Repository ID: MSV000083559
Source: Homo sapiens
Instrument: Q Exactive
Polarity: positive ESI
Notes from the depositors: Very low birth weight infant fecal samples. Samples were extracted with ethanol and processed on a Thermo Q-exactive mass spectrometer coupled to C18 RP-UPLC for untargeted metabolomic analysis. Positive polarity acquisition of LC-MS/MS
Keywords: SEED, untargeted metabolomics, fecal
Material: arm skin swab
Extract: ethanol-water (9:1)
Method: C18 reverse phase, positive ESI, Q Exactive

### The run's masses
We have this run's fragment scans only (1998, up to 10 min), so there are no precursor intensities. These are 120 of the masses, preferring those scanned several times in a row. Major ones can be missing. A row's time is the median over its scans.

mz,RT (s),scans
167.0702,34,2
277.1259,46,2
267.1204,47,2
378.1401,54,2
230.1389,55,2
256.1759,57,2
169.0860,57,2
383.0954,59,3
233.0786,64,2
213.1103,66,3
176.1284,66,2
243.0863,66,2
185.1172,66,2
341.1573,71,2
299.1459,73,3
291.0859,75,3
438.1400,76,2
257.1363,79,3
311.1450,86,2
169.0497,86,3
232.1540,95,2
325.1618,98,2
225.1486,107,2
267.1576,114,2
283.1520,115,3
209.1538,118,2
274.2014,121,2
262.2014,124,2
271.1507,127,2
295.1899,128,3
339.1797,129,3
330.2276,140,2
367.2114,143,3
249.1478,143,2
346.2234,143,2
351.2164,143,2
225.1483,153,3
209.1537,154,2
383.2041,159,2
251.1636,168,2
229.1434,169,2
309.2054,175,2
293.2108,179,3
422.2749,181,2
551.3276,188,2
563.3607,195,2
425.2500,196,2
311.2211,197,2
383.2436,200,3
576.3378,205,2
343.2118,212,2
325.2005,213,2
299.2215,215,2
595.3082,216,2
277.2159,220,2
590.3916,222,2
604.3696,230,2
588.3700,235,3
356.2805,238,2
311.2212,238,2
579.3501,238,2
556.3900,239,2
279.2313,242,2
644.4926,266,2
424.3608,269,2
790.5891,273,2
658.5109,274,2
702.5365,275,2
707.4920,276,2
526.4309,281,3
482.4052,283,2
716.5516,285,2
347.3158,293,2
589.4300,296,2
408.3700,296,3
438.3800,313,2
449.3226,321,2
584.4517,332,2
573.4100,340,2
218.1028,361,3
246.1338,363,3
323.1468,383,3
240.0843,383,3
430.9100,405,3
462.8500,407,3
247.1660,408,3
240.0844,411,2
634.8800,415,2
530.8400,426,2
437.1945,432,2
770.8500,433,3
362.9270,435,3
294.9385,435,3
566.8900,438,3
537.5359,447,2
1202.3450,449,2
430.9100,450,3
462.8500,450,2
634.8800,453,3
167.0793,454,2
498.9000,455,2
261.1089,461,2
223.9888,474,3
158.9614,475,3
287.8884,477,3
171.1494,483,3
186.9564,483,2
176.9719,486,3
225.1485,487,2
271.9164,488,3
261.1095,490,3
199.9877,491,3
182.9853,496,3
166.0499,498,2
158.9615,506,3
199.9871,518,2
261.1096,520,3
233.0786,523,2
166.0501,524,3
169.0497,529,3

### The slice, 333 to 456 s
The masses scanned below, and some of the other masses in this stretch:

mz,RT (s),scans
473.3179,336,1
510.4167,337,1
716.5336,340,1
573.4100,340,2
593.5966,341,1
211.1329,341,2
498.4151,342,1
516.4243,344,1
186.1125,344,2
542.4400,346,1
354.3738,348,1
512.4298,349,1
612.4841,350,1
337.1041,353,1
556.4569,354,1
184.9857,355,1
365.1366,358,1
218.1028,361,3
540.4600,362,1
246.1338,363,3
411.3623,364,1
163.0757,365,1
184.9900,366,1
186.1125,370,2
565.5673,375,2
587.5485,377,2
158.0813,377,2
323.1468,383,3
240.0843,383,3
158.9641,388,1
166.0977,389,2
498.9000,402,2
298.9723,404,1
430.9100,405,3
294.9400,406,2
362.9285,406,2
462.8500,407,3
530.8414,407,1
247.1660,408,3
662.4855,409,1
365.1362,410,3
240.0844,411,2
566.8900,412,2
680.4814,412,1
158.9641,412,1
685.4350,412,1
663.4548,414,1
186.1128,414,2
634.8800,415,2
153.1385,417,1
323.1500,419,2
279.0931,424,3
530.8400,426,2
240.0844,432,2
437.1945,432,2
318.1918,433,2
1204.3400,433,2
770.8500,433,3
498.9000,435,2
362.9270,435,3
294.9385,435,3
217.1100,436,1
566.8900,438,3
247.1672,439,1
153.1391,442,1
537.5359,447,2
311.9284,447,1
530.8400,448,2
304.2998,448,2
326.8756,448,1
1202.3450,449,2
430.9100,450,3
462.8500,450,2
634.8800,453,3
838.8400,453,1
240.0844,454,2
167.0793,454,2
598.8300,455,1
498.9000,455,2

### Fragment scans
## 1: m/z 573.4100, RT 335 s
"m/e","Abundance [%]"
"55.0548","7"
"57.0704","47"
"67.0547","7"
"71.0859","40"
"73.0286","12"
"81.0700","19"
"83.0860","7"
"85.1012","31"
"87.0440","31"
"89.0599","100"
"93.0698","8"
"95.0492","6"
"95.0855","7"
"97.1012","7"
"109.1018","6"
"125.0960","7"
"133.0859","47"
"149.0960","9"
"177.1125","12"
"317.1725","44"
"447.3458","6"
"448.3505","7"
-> Ion C33H58NaO6+, likely [M+Na]+ of C33H58O6; structure open. A better scan would help confirm this. (p = 0.87).
Peak assignments: m/z 55.0548 C4H7+; m/z 57.0704 C4H9+; m/z 67.0547 C5H7+; m/z 71.0859 C5H11+; m/z 73.0286 C3H5O2+; m/z 81.0700 C6H9+; m/z 83.0860 C6H11+; m/z 85.1012 C6H13+; m/z 87.0440 C4H7O2+; m/z 93.0698 C7H9+; m/z 95.0492 C6H7O+; m/z 95.0855 C7H11+; m/z 97.1012 C7H13+; m/z 109.1018 C8H13+; m/z 149.0960 C10H13O+; m/z 317.1725 C17H26NaO4+

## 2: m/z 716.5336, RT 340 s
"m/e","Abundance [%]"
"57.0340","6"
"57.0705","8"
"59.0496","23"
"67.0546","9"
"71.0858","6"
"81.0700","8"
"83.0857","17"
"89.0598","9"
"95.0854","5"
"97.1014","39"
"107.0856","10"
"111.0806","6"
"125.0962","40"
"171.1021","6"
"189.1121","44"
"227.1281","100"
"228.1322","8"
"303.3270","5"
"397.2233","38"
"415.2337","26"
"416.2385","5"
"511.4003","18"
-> Best ion formula, uncertain: C39H74NO10+.
Peak assignments: m/z 57.0340 C3H5O+; m/z 57.0705 C4H9+; m/z 59.0496 C3H7O+; m/z 67.0546 C5H7+; m/z 71.0858 C5H11+; m/z 81.0700 C6H9+; m/z 83.0857 C6H11+; m/z 95.0854 C7H11+; m/z 97.1014 C7H13+; m/z 107.0856 C8H11+; m/z 111.0806 C7H11O+; m/z 171.1021 C9H15O3+; m/z 189.1121 C9H17O4+; m/z 227.1281 C12H19O4+; m/z 415.2337 C21H35O8+; m/z 511.4003 C30H55O6+

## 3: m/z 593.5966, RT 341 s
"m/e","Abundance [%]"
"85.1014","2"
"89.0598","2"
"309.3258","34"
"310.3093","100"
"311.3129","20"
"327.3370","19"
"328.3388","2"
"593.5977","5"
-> [M+H]+ of C38H76N2O2; probably CCCCCCCCCCCCCCCCCC(=O)NCCNC(=O)CCCCCCCCCCCCCCCCC or a near isomer. (p = 0.75). Likely class: Fatty Acyls.
Peak assignments: m/z 309.3258 C20H41N2+; m/z 310.3093 C20H40NO+; m/z 327.3370 C20H43N2O+; m/z 593.5977 precursor

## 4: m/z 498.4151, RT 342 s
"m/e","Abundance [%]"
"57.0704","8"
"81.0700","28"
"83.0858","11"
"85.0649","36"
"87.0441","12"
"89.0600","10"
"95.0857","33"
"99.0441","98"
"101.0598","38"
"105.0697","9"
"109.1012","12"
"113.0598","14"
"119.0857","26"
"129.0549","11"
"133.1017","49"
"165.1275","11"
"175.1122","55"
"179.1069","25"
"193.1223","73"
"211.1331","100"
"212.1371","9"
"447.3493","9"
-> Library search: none. Ranked ion formulas (unconfirmed): C29H56NO5+, score 0.80. If C29H56NO5+: fragments: 211.1331 C12H19O3+, 193.1223 C12H17O2+, 179.1069 C11H15O2+, 175.1122 C12H15O+, 165.1275 C11H17O+, 133.1017 C10H13+, 129.0549 C6H9O3+, 119.0857 C9H11+, 113.0598 C6H9O2+, 109.1012 C8H13+, 105.0697 C8H9+, 101.0598 C5H9O2+, 99.0441 C5H7O2+, 95.0857 C7H11+, 87.0441 C4H7O2+, 85.0649 C5H9O+, 83.0858 C6H11+, 81.0700 C6H9+, 57.0704 C4H9+.

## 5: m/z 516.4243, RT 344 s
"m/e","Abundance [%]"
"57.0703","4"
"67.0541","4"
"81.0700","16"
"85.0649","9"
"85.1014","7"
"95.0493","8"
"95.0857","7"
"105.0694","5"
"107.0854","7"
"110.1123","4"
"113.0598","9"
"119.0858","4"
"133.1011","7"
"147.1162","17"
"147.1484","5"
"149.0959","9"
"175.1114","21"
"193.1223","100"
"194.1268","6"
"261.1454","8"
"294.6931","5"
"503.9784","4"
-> Ion C29H58NO6+, likely [M+NH4]+ of C29H54O6; structure open. A better scan would help confirm this. (p = 0.74).
Peak assignments: m/z 81.0700 C6H9+; m/z 85.0649 C5H9O+; m/z 85.1014 C6H13+; m/z 95.0493 C6H7O+; m/z 95.0857 C7H11+; m/z 105.0694 C8H9+; m/z 107.0854 C8H11+; m/z 113.0598 C6H9O2+; m/z 119.0858 C9H11+; m/z 133.1011 C10H13+; m/z 147.1162 C11H15+; m/z 149.0959 C10H13O+; m/z 175.1114 C12H15O+; m/z 193.1223 C12H17O2+

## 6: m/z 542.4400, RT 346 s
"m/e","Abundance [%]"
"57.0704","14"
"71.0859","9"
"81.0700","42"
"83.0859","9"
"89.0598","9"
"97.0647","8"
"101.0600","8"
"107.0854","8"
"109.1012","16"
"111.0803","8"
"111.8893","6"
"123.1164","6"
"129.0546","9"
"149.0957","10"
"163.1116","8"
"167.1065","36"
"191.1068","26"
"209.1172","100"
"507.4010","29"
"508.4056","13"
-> Ion C31H60NO6+, likely [M+NH4]+ of C31H56O6; structure open. (p = 0.81).
Peak assignments: m/z 57.0704 C4H9+; m/z 71.0859 C5H11+; m/z 81.0700 C6H9+; m/z 83.0859 C6H11+; m/z 97.0647 C6H9O+; m/z 101.0600 C5H9O2+; m/z 107.0854 C8H11+; m/z 109.1012 C8H13+; m/z 111.0803 C7H11O+; m/z 123.1164 C9H15+; m/z 129.0546 C6H9O3+; m/z 149.0957 C10H13O+; m/z 163.1116 C11H15O+; m/z 167.1065 C10H15O2+; m/z 191.1068 C12H15O2+; m/z 209.1172 C12H17O3+

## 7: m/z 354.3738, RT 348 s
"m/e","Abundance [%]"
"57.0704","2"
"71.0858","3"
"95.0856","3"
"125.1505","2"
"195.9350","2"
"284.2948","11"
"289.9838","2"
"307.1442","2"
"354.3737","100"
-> Ion C23H48NO+, likely [M+H]+ of C23H47NO; structure open. (p = 0.87).
Peak assignments: m/z 57.0704 C4H9+; m/z 71.0858 C5H11+; m/z 95.0856 C7H11+; m/z 284.2948 C18H38NO+; m/z 354.3737 precursor
Possible structures for C23H47NO [M+H]+ (probability): N-pentan-3-yloctadecanamide, CCCCCCCCCCCCCCCCCC(=O)NC(CC)CC, p=0.14; amylamine-C18:0, CCCCCCCCCCCCCCCCCC(=O)NCCCCC, p=0.06; N-(3-methylbutan-2-yl)octadecanamide, CCCCCCCCCCCCCCCCCC(=O)NC(C)C(C)C, p=0.05; N-(3-methylbutyl)octadecanamide, CCCCCCCCCCCCCCCCCC(=O)NCCC(C)C, p=0.04; something else, p=0.71

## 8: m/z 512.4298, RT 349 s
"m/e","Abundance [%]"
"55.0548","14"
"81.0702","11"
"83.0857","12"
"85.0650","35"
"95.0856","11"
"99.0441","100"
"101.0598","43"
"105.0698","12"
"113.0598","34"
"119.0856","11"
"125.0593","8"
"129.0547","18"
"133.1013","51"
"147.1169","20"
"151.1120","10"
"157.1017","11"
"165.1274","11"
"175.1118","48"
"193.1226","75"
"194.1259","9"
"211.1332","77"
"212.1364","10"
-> Ion C30H58NO5+, likely [M+NH4]+ of C30H54O5; structure open. (p = 0.77).
Peak assignments: m/z 55.0548 C4H7+; m/z 81.0702 C6H9+; m/z 83.0857 C6H11+; m/z 85.0650 C5H9O+; m/z 95.0856 C7H11+; m/z 99.0441 C5H7O2+; m/z 101.0598 C5H9O2+; m/z 105.0698 C8H9+; m/z 113.0598 C6H9O2+; m/z 119.0856 C9H11+; m/z 125.0593 C7H9O2+; m/z 129.0547 C6H9O3+; m/z 133.1013 C10H13+; m/z 147.1169 C11H15+; m/z 151.1120 C10H15O+; m/z 157.1017 C12H13+; m/z 165.1274 C11H17O+; m/z 175.1118 C12H15O+; m/z 193.1226 C12H17O2+; m/z 211.1332 C12H19O3+

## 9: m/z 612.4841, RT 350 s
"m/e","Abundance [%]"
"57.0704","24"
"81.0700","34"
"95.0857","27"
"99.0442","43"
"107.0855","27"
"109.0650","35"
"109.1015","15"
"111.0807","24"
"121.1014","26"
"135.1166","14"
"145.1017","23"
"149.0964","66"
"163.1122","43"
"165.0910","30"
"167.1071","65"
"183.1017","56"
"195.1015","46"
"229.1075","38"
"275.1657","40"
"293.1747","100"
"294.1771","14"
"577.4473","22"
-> Best ion formula, uncertain: C35H66NO7+. (p = 0.58).
Peak assignments: m/z 57.0704 C4H9+; m/z 81.0700 C6H9+; m/z 95.0857 C7H11+; m/z 99.0442 C5H7O2+; m/z 107.0855 C8H11+; m/z 109.0650 C7H9O+; m/z 109.1015 C8H13+; m/z 111.0807 C7H11O+; m/z 135.1166 C10H15+; m/z 145.1017 C11H13+; m/z 149.0964 C10H13O+; m/z 163.1122 C11H15O+; m/z 165.0910 C10H13O2+; m/z 167.1071 C10H15O2+; m/z 183.1017 C10H15O3+; m/z 195.1015 C11H15O3+; m/z 229.1075 C11H17O5+; m/z 275.1657 C17H23O3+; m/z 293.1747 C17H25O4+; m/z 577.4473 C35H61O6+

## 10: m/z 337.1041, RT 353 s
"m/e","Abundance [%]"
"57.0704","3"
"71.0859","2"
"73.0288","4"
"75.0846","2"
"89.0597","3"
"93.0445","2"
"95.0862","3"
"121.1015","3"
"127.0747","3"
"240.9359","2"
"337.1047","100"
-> Best ion formula, uncertain: C18H18NaO5+. A better scan would help confirm this. (p = 0.75).
Peak assignments: m/z 57.0704 C4H9+; m/z 71.0859 C5H11+; m/z 73.0288 C3H5O2+; m/z 95.0862 C7H11+; m/z 127.0747 C7H11O2+; m/z 337.1047 precursor

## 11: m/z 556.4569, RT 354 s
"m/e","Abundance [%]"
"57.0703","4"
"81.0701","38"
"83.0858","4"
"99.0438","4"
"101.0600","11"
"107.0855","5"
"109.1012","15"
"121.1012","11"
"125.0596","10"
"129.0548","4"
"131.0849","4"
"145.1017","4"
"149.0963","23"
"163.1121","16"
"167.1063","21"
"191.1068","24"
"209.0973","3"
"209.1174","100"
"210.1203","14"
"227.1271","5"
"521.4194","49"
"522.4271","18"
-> Ion C32H62NO6+, likely [M+NH4]+ of C32H58O6; structure open. (p = 0.81).
Peak assignments: m/z 81.0701 C6H9+; m/z 101.0600 C5H9O2+; m/z 107.0855 C8H11+; m/z 109.1012 C8H13+; m/z 125.0596 C7H9O2+; m/z 131.0849 C10H11+; m/z 145.1017 C11H13+; m/z 149.0963 C10H13O+; m/z 163.1121 C11H15O+; m/z 167.1063 C10H15O2+; m/z 191.1068 C12H15O2+; m/z 209.1174 C12H17O3+; m/z 227.1271 C12H19O4+; m/z 521.4194 C32H57O5+; m/z 522.4271 C32H58O5+•

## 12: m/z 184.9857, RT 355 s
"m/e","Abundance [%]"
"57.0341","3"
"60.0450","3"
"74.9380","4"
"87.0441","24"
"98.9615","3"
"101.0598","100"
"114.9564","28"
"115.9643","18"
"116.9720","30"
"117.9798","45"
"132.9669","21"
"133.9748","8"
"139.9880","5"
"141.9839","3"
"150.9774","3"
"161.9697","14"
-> Reads as inorganic or metal-containing ion. (p = 0.80)

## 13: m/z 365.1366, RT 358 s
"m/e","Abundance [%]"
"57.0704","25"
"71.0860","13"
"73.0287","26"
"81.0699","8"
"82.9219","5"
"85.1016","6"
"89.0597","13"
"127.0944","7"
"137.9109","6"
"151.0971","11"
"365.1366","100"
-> Tentatively Di(propylene glycol) dibenzoate, CC(COCC(C)OC(=O)c1ccccc1)OC(=O)c1ccccc1 or a related isomer (C20H22O5, [M+Na]+). Another ion of the same compound would help confirm this. (p = 0.59).
Peak assignments: m/z 57.0704 C4H9+; m/z 71.0860 C5H11+; m/z 73.0287 C3H5O2+; m/z 81.0699 C6H9+; m/z 85.1016 C6H13+; m/z 151.0971 C6H15O4+; m/z 365.1366 precursor

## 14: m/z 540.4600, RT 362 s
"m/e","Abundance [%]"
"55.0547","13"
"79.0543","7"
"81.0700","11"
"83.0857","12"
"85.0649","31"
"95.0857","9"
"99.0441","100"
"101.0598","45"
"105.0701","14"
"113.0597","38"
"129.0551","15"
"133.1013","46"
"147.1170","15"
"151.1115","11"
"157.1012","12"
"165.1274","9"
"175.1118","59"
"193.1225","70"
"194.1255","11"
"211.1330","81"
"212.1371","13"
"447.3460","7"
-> Best ion formula, uncertain: C32H62NO5+. (p = 0.58).
Peak assignments: m/z 55.0547 C4H7+; m/z 79.0543 C6H7+; m/z 81.0700 C6H9+; m/z 83.0857 C6H11+; m/z 85.0649 C5H9O+; m/z 95.0857 C7H11+; m/z 99.0441 C5H7O2+; m/z 101.0598 C5H9O2+; m/z 105.0701 C8H9+; m/z 113.0597 C6H9O2+; m/z 129.0551 C6H9O3+; m/z 133.1013 C10H13+; m/z 147.1170 C11H15+; m/z 151.1115 C10H15O+; m/z 157.1012 C12H13+; m/z 165.1274 C11H17O+; m/z 175.1118 C12H15O+; m/z 193.1225 C12H17O2+; m/z 211.1330 C12H19O3+

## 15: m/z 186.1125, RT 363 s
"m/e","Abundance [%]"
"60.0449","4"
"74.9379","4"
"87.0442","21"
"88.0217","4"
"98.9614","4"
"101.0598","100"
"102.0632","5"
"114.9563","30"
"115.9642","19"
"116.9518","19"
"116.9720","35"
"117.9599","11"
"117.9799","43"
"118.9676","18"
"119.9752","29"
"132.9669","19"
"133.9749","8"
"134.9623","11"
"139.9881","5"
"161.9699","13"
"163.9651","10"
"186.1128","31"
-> Best ion formula, uncertain: C9H16NO3+. Some main peaks are unassigned, so the spectrum may be mixed.

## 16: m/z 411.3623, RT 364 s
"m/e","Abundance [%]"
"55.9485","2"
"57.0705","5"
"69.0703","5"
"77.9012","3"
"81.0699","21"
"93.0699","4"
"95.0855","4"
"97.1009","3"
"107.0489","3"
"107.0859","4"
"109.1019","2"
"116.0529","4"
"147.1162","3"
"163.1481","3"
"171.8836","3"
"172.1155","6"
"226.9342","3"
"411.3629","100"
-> Best ion formula, uncertain: C29H47O+. (p = 0.81).
Peak assignments: m/z 57.0705 C4H9+; m/z 69.0703 C5H9+; m/z 81.0699 C6H9+; m/z 93.0699 C7H9+; m/z 95.0855 C7H11+; m/z 97.1009 C7H13+; m/z 107.0489 C7H7O+; m/z 107.0859 C8H11+; m/z 109.1019 C8H13+; m/z 147.1162 C11H15+; m/z 163.1481 C12H19+; m/z 411.3629 precursor
Possible structures for C29H46O [M+H]+ (probability): CCC(C=CC(C)C1CCC2C3CC(=O)C4=CCCCC4(C)C3CCC12C)C(C)C, p=0.19; Stigmasta-3,5-dien-7-one, CCC(CCC(C)C1CCC2C3C(=O)C=C4C=CCCC4(C)C3CCC12C)C(C)C, p=0.17; CCC(C=CC(C)C1CCC2C3CC(=O)C45CC4CCC5(C)C3CCC12C)C(C)C, p=0.15; something else, p=0.49

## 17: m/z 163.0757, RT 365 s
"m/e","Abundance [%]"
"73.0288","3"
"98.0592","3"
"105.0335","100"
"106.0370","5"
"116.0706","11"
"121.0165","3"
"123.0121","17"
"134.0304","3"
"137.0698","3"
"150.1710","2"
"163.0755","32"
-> Ion C10H11O2+, likely [M+H]+ of C10H10O2; structure open. A better scan would help confirm this. (p = 0.86).
Peak assignments: m/z 105.0335 C7H5O+; m/z 163.0755 precursor
Possible structures for C10H10O2 [M+H]+ (probability): Benzoylacetone, CC(=O)CC(=O)c1ccccc1, p=0.28; 1-(7-methoxycyclohepta-1,3,4,6-tetraen-1-yl)ethanone, COC1=CC=C=CC=C1C(C)=O, p=0.11; Allyl benzoate, C=CCOC(=O)c1ccccc1, p=0.10; something else, p=0.51

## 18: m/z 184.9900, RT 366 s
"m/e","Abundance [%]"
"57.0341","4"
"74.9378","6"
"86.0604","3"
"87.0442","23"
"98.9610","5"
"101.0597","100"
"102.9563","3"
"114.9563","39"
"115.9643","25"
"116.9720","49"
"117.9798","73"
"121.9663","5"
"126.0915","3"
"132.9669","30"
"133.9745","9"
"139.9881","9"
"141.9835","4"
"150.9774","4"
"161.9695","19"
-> Reads as inorganic or metal-containing ion. (p = 0.80)

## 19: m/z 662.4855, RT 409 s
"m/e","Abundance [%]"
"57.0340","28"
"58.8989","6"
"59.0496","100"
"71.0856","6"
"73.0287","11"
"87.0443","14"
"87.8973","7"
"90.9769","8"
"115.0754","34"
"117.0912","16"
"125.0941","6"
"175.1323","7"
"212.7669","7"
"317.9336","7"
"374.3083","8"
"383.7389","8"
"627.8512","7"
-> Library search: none. No formula scored well. Low-mass fragments fit 87.0443 C4H7O2+, 73.0287 C3H5O2+, 71.0856 C5H11+, 59.0496 C3H7O+, 57.0340 C3H5O+.

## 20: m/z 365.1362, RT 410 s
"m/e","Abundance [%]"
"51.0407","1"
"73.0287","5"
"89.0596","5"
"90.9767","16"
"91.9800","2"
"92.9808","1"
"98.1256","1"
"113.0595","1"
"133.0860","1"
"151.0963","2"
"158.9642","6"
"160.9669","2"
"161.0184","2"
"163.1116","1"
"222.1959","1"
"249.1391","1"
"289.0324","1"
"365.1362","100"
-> Best ion formula, uncertain: C20H22NaO5+. Another ion of the same compound would help confirm this.

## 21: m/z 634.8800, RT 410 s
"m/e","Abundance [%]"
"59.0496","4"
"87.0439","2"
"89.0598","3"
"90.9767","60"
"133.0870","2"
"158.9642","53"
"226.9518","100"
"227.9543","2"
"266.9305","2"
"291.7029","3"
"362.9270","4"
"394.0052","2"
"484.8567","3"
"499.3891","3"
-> Reads as salt cluster ion. (p = 0.80)

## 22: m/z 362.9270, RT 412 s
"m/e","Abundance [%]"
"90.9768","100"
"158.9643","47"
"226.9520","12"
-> Reads as salt cluster ion. (p = 0.94)

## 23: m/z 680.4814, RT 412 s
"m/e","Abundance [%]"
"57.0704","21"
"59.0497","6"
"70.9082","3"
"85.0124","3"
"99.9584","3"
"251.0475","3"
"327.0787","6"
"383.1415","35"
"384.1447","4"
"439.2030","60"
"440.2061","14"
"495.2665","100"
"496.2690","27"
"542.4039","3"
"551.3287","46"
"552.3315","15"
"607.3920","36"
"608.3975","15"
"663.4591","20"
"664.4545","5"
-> Likely Tris(2,4-di-tert-butylphenyl)phosphate, CC(C)(C)c1ccc(OP(=O)(Oc2ccc(C(C)(C)C)cc2C(C)(C)C)Oc2ccc(C(C)(C)C)cc2C(C)(C)C)c(C(C)(C)C)c1 (C42H63O4P, [M+NH4]+). (p = 0.86). Likely class: Organic phosphoric acids and derivatives.
Peak assignments: m/z 57.0704 C4H9+ from *C(C)(C)C; m/z 59.0497 C3H7O+; m/z 383.1415 C22H24O4P+; m/z 439.2030 C26H32O4P+; m/z 495.2665 C30H40O4P+; m/z 551.3287 C34H48O4P+; m/z 607.3920 C38H56O4P+
Possible structures for C42H63O4P [M+NH4]+ (probability): Tris(2,4-di-tert-butylphenyl)phosphate, CC(C)(C)c1ccc(OP(=O)(Oc2ccc(C(C)(C)C)cc2C(C)(C)C)Oc2ccc(C(C)(C)C)cc2C(C)(C)C)c(C(C)(C)C)c1, p=0.86; something else, p=0.14

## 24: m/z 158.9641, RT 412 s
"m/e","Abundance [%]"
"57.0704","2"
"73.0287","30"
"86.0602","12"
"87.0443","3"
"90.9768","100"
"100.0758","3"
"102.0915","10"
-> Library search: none. No formula scored well.

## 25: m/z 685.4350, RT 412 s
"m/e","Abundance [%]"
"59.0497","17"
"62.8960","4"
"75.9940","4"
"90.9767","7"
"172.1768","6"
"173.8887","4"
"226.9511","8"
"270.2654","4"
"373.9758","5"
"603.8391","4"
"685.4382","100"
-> Elutes with scan 23, and together they fit one molecule, C42H63O4P, as [M+NH4]+ there and [M+Na]+ here. The ion is then C42H63NaO4P+.

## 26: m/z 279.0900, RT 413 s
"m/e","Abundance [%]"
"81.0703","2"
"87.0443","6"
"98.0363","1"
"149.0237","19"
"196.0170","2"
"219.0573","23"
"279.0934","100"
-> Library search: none. Ranked ion formulas (unconfirmed): C14H16ClN2O2+, score 0.76. Top candidate: [M+H]+ of C14H15ClN2O2. If C14H16ClN2O2+: fragment formulas: 219.0573 C13H12ClO+, 196.0170 C9H7ClNO2+, 87.0443 C4H7O2+, 81.0703 C6H9+.

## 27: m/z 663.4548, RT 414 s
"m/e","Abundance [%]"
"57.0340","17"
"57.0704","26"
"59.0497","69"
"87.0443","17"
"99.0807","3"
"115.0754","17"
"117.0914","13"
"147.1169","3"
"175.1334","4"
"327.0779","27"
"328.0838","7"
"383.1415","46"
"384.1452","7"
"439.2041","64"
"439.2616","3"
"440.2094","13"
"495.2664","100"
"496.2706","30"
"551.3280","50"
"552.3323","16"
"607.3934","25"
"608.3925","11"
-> Elutes with scan 23, and together they fit one molecule, C42H63O4P, as [M+NH4]+ there and [M+H]+ here. C42H63O4P, [M+H]+: Tris(2,4-di-tert-butylphenyl)phosphate or an isomer (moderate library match). CC(C)(C)c1ccc(OP(=O)(Oc2ccc(C(C)(C)C)cc2C(C)(C)C)Oc2ccc(C(C)(C)C)cc2C(C)(C)C)c(C(C)(C)C)c1. Compound class: Organic phosphoric acids and derivatives.
Peak assignments: m/z 327.0779 C18H16O4P+; m/z 383.1415 C22H24O4P+; m/z 439.2041 C26H32O4P+; m/z 495.2664 C30H40O4P+; m/z 551.3280 C34H48O4P+; m/z 607.3934 C38H56O4P+

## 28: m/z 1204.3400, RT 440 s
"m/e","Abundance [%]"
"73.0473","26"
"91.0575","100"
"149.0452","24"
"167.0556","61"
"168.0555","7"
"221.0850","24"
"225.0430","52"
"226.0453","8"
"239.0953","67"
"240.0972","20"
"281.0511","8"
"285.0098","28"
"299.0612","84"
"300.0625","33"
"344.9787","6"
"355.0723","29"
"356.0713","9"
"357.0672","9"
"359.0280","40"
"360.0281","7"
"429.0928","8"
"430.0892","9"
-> Reads as siloxane background ion. (p = 0.95)

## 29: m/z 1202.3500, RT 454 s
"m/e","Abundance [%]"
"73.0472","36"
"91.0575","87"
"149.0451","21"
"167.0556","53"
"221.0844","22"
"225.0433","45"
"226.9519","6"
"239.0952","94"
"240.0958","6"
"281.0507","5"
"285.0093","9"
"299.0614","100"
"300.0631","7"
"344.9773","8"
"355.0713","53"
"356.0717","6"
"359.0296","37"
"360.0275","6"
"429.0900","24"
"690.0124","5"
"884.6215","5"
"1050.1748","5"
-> Reads as siloxane background ion. (p = 0.95)

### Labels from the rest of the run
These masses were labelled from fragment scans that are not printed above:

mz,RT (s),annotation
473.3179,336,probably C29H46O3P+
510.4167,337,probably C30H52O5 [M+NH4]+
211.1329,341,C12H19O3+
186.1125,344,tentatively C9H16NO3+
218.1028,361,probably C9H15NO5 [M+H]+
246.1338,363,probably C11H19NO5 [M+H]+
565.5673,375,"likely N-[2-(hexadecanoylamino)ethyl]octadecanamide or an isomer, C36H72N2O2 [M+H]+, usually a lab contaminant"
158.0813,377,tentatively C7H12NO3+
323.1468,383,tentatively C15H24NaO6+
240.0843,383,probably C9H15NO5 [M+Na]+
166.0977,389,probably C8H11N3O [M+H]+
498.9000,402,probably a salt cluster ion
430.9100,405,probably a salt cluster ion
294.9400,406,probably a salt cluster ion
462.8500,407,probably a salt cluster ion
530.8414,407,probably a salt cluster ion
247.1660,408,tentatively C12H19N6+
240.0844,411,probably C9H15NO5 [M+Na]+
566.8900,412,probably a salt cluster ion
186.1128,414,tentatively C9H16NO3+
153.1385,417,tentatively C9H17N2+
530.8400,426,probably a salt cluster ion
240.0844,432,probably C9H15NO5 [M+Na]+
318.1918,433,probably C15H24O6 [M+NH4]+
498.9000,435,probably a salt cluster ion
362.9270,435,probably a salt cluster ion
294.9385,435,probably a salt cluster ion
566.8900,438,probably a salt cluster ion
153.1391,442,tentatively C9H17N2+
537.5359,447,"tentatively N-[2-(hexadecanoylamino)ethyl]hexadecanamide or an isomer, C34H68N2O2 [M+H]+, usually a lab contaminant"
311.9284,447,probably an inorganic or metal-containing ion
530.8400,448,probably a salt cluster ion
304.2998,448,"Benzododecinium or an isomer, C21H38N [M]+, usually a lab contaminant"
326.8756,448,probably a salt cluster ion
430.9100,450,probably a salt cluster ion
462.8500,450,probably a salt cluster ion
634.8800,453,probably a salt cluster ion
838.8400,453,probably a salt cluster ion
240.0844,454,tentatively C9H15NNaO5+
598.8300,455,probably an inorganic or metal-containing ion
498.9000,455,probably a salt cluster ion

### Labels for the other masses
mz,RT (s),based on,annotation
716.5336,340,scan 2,tentatively C39H74NO10+
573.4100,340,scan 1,probably C33H58O6 [M+Na]+
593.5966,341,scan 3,"likely CCCCCCCCCCCCCCCCCC(=O)NCCNC(=O)CCCCCCCCCCCCCCCCC or an isomer, C38H76N2O2 [M+H]+, usually a lab contaminant"
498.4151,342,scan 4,not assigned
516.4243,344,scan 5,probably C29H54O6 [M+NH4]+
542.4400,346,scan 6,probably C31H56O6 [M+NH4]+
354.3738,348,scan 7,probably C23H47NO [M+H]+
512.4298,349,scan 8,probably C30H54O5 [M+NH4]+
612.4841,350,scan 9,tentatively C35H66NO7+
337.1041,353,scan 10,tentatively C18H18NaO5+
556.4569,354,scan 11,probably C32H58O6 [M+NH4]+
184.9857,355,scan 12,probably an inorganic or metal-containing ion
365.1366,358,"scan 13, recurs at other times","tentatively Di(propylene glycol) dibenzoate or an isomer, C20H22O5 [M+Na]+, usually a lab contaminant (perhaps background, or a peak's tail)"
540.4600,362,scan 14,tentatively C32H62NO5+
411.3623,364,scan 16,tentatively C29H47O+
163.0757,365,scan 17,probably C10H10O2 [M+H]+
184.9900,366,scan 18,probably an inorganic or metal-containing ion
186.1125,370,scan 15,tentatively C9H16NO3+ (the spectrum may be mixed)
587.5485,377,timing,"probably [M+Na]+ of the molecule that gives 565.5673 (likely N-[2-(hexadecanoylamino)ethyl]octadecanamide or an isomer), usually a lab contaminant"
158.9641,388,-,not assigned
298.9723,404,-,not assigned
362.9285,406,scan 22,probably a salt cluster ion
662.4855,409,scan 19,not assigned
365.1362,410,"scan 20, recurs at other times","tentatively C20H22NaO5+ (perhaps background, or a peak's tail)"
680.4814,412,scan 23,"likely Tris(2,4-di-tert-butylphenyl)phosphate, C42H63O4P [M+NH4]+, usually a lab contaminant"
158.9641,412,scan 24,not assigned
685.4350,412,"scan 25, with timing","probably [M+Na]+ of the molecule that gives 680.4814 (likely Tris(2,4-di-tert-butylphenyl)phosphate), usually a lab contaminant"
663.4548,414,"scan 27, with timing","probably [M+H]+ of the molecule that gives 680.4814 (likely Tris(2,4-di-tert-butylphenyl)phosphate), usually a lab contaminant"
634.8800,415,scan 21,probably a salt cluster ion
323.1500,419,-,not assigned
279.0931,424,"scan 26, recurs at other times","not assigned (perhaps background, or a peak's tail)"
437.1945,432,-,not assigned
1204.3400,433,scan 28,probably a siloxane background ion
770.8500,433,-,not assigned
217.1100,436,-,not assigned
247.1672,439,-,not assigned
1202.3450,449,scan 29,probably a siloxane background ion
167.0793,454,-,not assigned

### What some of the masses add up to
- At 375 s, 2 masses probably come from one molecule, likely N-[2-(hexadecanoylamino)ethyl]octadecanamide or an isomer (C36H72N2O2), usually a lab contaminant: 565.5673 [M+H]+ and 587.5485 [M+Na]+.
- At 412 s, 3 masses probably come from one molecule, likely Tris(2,4-di-tert-butylphenyl)phosphate (C42H63O4P), usually a lab contaminant: 680.4814 [M+NH4]+, 663.4548 [M+H]+ and 685.4350 [M+Na]+.